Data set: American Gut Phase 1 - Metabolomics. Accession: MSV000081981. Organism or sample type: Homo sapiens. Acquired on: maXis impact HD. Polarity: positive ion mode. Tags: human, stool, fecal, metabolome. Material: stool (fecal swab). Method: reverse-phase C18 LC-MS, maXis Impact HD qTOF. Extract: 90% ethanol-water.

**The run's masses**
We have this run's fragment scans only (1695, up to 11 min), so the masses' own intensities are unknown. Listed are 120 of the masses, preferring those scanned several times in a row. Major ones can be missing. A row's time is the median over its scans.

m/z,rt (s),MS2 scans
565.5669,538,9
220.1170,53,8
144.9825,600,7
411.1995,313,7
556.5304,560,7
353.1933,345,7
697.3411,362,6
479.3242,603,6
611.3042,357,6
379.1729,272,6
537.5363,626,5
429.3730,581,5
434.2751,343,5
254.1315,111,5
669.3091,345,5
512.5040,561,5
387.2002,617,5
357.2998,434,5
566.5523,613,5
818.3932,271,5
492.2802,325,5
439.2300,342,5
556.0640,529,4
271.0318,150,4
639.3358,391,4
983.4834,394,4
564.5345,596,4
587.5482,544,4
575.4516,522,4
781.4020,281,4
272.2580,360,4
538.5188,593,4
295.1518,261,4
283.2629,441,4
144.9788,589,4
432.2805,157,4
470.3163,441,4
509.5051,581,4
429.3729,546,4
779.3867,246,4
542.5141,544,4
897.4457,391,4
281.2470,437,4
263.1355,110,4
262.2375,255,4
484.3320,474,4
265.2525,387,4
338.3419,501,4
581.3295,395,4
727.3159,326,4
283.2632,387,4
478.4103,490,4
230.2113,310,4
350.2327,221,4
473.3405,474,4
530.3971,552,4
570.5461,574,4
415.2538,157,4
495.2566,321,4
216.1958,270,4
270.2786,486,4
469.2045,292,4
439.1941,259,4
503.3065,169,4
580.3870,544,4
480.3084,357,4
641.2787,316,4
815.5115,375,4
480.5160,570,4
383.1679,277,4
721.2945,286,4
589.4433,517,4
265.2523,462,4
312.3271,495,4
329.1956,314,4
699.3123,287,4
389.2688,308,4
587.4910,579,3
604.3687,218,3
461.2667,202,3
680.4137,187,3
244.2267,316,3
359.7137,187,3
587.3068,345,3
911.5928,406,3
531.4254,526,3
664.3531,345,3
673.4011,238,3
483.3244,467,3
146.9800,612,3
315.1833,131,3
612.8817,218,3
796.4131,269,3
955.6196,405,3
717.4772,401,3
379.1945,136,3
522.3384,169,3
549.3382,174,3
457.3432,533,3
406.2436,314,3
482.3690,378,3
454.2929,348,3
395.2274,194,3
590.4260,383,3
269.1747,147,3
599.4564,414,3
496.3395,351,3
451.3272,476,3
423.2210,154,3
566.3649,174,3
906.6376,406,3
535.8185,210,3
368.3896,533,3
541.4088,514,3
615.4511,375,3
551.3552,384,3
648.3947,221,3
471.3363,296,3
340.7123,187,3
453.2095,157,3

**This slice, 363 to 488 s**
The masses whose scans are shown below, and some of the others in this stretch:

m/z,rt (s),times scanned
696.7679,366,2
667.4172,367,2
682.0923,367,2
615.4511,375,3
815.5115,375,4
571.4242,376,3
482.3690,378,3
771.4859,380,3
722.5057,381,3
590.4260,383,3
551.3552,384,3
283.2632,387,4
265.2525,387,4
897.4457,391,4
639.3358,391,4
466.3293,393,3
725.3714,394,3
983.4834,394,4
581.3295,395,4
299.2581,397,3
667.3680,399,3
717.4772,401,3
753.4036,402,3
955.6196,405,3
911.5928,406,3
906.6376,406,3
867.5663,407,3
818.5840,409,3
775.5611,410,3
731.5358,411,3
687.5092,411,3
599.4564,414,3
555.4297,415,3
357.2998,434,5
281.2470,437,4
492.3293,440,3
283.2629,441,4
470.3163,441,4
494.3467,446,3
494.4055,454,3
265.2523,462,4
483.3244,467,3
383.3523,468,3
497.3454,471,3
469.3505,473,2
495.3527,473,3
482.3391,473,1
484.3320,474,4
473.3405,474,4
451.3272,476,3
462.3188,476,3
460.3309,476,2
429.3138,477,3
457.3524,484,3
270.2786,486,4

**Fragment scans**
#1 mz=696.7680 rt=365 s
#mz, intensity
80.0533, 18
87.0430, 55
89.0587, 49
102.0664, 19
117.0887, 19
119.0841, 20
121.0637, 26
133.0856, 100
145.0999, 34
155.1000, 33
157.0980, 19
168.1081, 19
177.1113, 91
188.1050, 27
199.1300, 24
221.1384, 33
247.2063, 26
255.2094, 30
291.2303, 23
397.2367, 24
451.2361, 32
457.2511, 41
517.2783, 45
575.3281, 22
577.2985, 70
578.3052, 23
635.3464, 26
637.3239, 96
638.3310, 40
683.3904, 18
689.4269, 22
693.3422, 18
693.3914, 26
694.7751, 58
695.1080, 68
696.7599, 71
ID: By mass alone: 89.0587 C4H9O2+, 87.0430 C4H7O2+. Possible markers: 89.0587 (polyethylene glycol unit).

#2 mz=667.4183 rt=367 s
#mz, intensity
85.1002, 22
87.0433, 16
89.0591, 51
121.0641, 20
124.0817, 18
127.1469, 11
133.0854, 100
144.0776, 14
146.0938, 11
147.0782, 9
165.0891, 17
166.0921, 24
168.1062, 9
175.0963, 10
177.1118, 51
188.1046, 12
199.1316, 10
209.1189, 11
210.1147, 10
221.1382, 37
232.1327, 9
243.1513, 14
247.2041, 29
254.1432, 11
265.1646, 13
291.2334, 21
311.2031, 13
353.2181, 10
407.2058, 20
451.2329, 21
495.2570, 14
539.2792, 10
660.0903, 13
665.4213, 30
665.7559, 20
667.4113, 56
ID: By mass alone: 127.1469 C9H19+, 89.0591 C4H9O2+, 87.0433 C4H7O2+, 85.1002 C6H13+. Possible markers: 89.0591 (polyethylene glycol unit).

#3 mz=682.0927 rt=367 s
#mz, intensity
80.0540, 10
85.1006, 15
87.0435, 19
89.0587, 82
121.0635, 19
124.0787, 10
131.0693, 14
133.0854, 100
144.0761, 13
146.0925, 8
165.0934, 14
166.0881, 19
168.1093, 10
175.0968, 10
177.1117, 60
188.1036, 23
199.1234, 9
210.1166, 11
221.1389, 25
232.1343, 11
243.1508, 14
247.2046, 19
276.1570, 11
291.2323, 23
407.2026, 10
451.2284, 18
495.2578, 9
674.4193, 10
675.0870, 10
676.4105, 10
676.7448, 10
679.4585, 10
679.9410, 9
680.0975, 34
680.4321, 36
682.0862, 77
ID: By mass alone: 144.0761 C5H10N3O2+, 89.0587 C4H9O2+, 87.0435 C4H7O2+, 85.1006 C6H13+. Possible markers: 89.0587 (polyethylene glycol unit).

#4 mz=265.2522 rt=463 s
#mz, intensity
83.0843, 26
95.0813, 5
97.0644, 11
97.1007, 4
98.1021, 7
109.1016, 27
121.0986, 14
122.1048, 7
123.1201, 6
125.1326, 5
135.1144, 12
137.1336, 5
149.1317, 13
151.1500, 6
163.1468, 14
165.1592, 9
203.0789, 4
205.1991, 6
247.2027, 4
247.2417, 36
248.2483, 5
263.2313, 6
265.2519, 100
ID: The ion is C18H33O+. This scan alone may not settle the call.

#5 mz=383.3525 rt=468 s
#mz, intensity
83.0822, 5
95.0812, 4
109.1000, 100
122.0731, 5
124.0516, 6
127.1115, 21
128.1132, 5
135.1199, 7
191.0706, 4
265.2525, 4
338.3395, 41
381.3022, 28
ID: C24H47O3+; most likely C24H46O3 as [M+H]+. No structure assigned. (p = 0.87).
Peak formulas, by exact mass:
  109.1000 = C8H13+
  127.1115 = C8H15O+
  265.2525 = C18H33O+ loss of C6H14O2

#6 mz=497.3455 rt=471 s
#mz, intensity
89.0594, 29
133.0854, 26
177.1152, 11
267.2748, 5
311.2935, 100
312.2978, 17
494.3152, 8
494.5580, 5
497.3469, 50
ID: Ion formula probably C28H49O7+. This scan alone may not settle the call. (p = 0.70).
Peak formulas, by exact mass:
  311.2935 = C20H39O2+ loss of C8H10O5
  497.3469 = C28H49O7+ precursor

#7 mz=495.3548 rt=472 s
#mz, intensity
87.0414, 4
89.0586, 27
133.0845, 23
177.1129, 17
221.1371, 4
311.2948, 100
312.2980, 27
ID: Ion formula probably C24H52N2O6P+. This scan alone may not settle the call. (p = 0.80).
Peak formulas, by exact mass:
  311.2948 = C20H39O2+ loss of C4H13N2O4P

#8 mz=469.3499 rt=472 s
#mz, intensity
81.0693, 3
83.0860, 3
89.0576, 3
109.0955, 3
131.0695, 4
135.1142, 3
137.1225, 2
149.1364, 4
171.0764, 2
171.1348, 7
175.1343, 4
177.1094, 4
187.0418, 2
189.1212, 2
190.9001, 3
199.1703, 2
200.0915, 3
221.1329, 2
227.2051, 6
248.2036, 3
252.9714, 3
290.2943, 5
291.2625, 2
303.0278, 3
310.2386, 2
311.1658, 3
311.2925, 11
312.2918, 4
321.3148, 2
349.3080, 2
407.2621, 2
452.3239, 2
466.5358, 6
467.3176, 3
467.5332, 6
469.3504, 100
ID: Mass differences fit NH3 to 452.3239. By mass alone: 83.0860 C6H11+, 81.0693 C6H9+.

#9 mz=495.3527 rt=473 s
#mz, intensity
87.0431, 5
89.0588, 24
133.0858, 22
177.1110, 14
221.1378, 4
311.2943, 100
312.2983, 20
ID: Ion formula probably C24H52N2O6P+. This scan alone may not settle the call. (p = 0.68).
Peak formulas, by exact mass:
  87.0431 = C4H7O2+
  311.2943 = C20H39O2+ loss of C4H13N2O4P

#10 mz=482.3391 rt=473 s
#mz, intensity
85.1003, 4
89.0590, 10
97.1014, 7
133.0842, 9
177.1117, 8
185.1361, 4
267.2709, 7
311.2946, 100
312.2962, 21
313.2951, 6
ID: By mass alone: 97.1014 C7H13+, 89.0590 C4H9O2+. Formula candidates: C27H49NO4P+ 0.13.

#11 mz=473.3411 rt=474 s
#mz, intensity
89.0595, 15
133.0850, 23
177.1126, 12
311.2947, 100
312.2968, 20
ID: Likely Phylloquinone, CC(=CCC1=C(C)C(=O)c2ccccc2C1=O)CCCC(C)CCCC(C)CCCC(C)C or a close isomer (C31H46O2, [M+Na]+). This scan alone may not settle the call. (p = 0.76).
Ranked candidates for C31H46O2 [M+Na]+:
  Phylloquinone, CC(=CCC1=C(C)C(=O)c2ccccc2C1=O)CCCC(C)CCCC(C)CCCC(C)C (41%)
  something else (59%)
Peak formulas, by exact mass:
  311.2947 = C20H39O2+ loss of C11H7Na

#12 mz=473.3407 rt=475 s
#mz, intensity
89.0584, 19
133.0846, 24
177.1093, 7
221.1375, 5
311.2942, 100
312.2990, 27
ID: Tentatively Phylloquinone, CC(=CCC1=C(C)C(=O)c2ccccc2C1=O)CCCC(C)CCCC(C)CCCC(C)C or a related isomer (C31H46O2, [M+Na]+). This scan alone may not settle the call. (p = 0.53).
Peak formulas, by exact mass:
  311.2942 = C20H39O2+ loss of C11H7Na

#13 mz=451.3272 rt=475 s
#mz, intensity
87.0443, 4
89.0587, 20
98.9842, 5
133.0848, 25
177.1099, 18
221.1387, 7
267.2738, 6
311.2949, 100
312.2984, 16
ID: By mass alone: 89.0587 C4H9O2+. Possible markers: 89.0587 (polyethylene glycol unit). Formula candidates: C23H47O8+ 0.39.

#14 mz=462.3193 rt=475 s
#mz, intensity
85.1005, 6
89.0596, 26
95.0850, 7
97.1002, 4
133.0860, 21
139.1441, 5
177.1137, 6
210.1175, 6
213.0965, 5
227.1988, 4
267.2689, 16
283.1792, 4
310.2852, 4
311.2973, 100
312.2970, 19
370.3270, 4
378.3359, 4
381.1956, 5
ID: Ion formula probably C27H44NO5+. This scan alone may not settle the call.

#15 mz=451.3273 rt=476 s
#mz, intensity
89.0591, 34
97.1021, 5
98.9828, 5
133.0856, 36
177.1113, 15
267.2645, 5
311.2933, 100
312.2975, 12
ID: Formula candidates: C23H47O8+ 0.55. Top candidate: [M+H]+ of C23H46O8. If C23H47O8+: peaks explained: 311.2933 C20H39O2+, 133.0856 C6H13O3+, 89.0591 C4H9O2+.

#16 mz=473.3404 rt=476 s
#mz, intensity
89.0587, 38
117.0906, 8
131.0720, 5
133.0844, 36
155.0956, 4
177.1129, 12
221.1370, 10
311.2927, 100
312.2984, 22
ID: Tentatively Phylloquinone, CC(=CCC1=C(C)C(=O)c2ccccc2C1=O)CCCC(C)CCCC(C)CCCC(C)C or a related isomer (C31H46O2, [M+Na]+). This scan alone may not settle the call. (p = 0.54).
Peak formulas, by exact mass:
  117.0906 = C6H13O2+
  311.2927 = C20H39O2+ loss of C11H7Na

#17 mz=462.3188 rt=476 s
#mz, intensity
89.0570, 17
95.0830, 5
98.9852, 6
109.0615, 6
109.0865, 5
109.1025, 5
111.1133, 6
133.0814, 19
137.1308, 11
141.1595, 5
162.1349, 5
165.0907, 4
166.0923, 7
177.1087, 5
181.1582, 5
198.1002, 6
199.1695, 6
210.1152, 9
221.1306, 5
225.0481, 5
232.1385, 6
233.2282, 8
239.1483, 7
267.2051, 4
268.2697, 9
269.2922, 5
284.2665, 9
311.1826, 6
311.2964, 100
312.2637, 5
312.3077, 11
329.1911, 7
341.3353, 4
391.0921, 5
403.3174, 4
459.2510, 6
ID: Ion formula probably C27H44NO5+. This scan alone may not settle the call.

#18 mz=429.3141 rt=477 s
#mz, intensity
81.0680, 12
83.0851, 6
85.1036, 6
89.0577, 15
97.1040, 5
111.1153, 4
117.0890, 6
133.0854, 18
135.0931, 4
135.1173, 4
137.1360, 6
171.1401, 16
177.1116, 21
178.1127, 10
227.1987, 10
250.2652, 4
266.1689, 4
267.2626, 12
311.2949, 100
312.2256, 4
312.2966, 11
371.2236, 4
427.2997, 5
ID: Ion formula probably C26H41N2O3+. This scan alone may not settle the call.

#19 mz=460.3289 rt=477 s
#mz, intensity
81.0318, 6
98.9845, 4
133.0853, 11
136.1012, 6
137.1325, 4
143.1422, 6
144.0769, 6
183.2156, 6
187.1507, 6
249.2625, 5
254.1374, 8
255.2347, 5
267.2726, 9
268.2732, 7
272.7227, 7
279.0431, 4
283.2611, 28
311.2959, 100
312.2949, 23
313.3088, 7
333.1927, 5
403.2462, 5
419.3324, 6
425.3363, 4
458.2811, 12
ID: Ion formula probably C24H46NO7+. This scan alone may not settle the call.

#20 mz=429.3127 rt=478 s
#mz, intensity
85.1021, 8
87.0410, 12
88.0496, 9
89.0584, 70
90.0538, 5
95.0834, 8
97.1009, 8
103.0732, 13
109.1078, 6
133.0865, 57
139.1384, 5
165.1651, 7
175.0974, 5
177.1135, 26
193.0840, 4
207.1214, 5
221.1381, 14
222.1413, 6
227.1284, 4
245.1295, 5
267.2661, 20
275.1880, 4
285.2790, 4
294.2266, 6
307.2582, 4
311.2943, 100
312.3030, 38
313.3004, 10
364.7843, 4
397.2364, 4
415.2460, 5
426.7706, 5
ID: Ion formula probably C26H41N2O3+. This scan alone may not settle the call.

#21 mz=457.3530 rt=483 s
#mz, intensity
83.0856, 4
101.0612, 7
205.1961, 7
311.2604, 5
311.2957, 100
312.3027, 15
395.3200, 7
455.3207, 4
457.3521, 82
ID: Ion formula probably C26H49O6+. (p = 0.56).
Ranked candidates for C26H48O6 [M+H]+:
  6-(2-octadecanoyloxyethoxy)-6-oxohexanoic acid, CCCCCCCCCCCCCCCCCC(=O)OCCOC(=O)CCCCC(=O)O (36%)
  something else (64%)
Peak formulas, by exact mass:
  83.0856 = C6H11+
  311.2957 = C20H39O2+ loss of C6H10O4
  457.3521 = C26H49O6+ precursor

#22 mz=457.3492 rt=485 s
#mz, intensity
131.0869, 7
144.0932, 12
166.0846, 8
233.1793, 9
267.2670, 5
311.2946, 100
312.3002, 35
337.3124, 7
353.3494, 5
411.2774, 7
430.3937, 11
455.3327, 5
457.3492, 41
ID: Ion formula probably C26H49O6+. (p = 0.61).
Ranked candidates for C26H48O6 [M+H]+:
  6-(2-octadecanoyloxyethoxy)-6-oxohexanoic acid, CCCCCCCCCCCCCCCCCC(=O)OCCOC(=O)CCCCC(=O)O (46%)
  something else (54%)
Peak formulas, by exact mass:
  144.0932 = C11H12+•
  267.2670 = C18H35O+ loss of C8H14O5
  311.2946 = C20H39O2+ loss of C6H10O4
  457.3492 = C26H49O6+ precursor

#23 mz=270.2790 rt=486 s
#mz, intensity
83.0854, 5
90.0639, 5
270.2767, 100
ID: The ion is C17H36NO+. This scan alone may not settle the call.

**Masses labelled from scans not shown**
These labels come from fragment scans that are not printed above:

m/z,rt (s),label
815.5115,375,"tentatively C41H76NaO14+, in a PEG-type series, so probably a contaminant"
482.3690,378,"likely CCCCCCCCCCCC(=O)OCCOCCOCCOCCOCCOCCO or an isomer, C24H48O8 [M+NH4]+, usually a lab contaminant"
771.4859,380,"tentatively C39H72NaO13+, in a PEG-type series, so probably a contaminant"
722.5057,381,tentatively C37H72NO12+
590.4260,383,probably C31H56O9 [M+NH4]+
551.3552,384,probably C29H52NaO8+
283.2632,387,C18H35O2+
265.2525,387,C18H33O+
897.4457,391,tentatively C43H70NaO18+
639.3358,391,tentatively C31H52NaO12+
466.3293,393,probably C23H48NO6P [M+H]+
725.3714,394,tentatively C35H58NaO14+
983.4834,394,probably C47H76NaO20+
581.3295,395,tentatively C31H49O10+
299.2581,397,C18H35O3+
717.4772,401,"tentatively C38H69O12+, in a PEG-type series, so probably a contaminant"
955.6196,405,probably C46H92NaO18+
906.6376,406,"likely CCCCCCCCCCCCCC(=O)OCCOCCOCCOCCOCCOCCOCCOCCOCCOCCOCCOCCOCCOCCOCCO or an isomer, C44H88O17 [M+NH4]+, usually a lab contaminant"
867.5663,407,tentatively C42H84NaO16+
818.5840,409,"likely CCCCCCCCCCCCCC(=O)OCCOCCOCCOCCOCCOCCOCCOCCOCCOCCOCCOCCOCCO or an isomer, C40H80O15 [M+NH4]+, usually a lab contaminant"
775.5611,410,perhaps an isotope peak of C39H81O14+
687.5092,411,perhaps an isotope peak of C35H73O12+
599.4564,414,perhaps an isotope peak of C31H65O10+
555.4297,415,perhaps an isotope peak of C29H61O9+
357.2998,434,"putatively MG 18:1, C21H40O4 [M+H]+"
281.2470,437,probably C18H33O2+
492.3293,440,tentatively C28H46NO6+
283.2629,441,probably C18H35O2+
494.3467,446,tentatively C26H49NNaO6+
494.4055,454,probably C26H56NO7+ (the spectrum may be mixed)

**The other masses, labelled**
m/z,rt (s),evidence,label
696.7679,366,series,"likely an ethoxylated polymer, one of a series 44.026 Da apart in neutral mass"
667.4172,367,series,"likely an ethoxylated polymer, one of a series 44.026 Da apart in neutral mass"
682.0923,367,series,"likely an ethoxylated polymer, one of a series 44.026 Da apart in neutral mass"
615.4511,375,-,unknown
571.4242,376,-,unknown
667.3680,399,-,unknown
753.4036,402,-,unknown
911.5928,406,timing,"probably [M+Na]+ of the molecule that gives 906.6376 (C44H88O17), usually a lab contaminant"
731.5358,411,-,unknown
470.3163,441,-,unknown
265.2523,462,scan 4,probably C18H33O+
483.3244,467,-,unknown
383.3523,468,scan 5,probably C24H46O3 [M+H]+
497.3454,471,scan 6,tentatively C28H49O7+
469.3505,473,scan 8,unknown
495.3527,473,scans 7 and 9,tentatively C24H52N2O6P+
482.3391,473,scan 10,unknown
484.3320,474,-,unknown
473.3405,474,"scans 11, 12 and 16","likely Phylloquinone or an isomer, C31H46O2 [M+Na]+"
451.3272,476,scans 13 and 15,unknown
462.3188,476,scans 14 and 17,tentatively C27H44NO5+
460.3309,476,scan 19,tentatively C24H46NO7+
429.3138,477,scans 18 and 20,tentatively C26H41N2O3+
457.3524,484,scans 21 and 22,tentatively C26H49O6+
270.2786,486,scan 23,probably C17H36NO+

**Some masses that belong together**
- At 406 s, 2 masses probably come from one molecule, likely CCCCCCCCCCCCCC(=O)OCCOCCOCCOCCOCCOCCOCCOCCOCCOCCOCCOCCOCCOCCOCCO or an isomer (C44H88O17), usually a lab contaminant: 906.6376 [M+NH4]+ and 911.5928 [M+Na]+.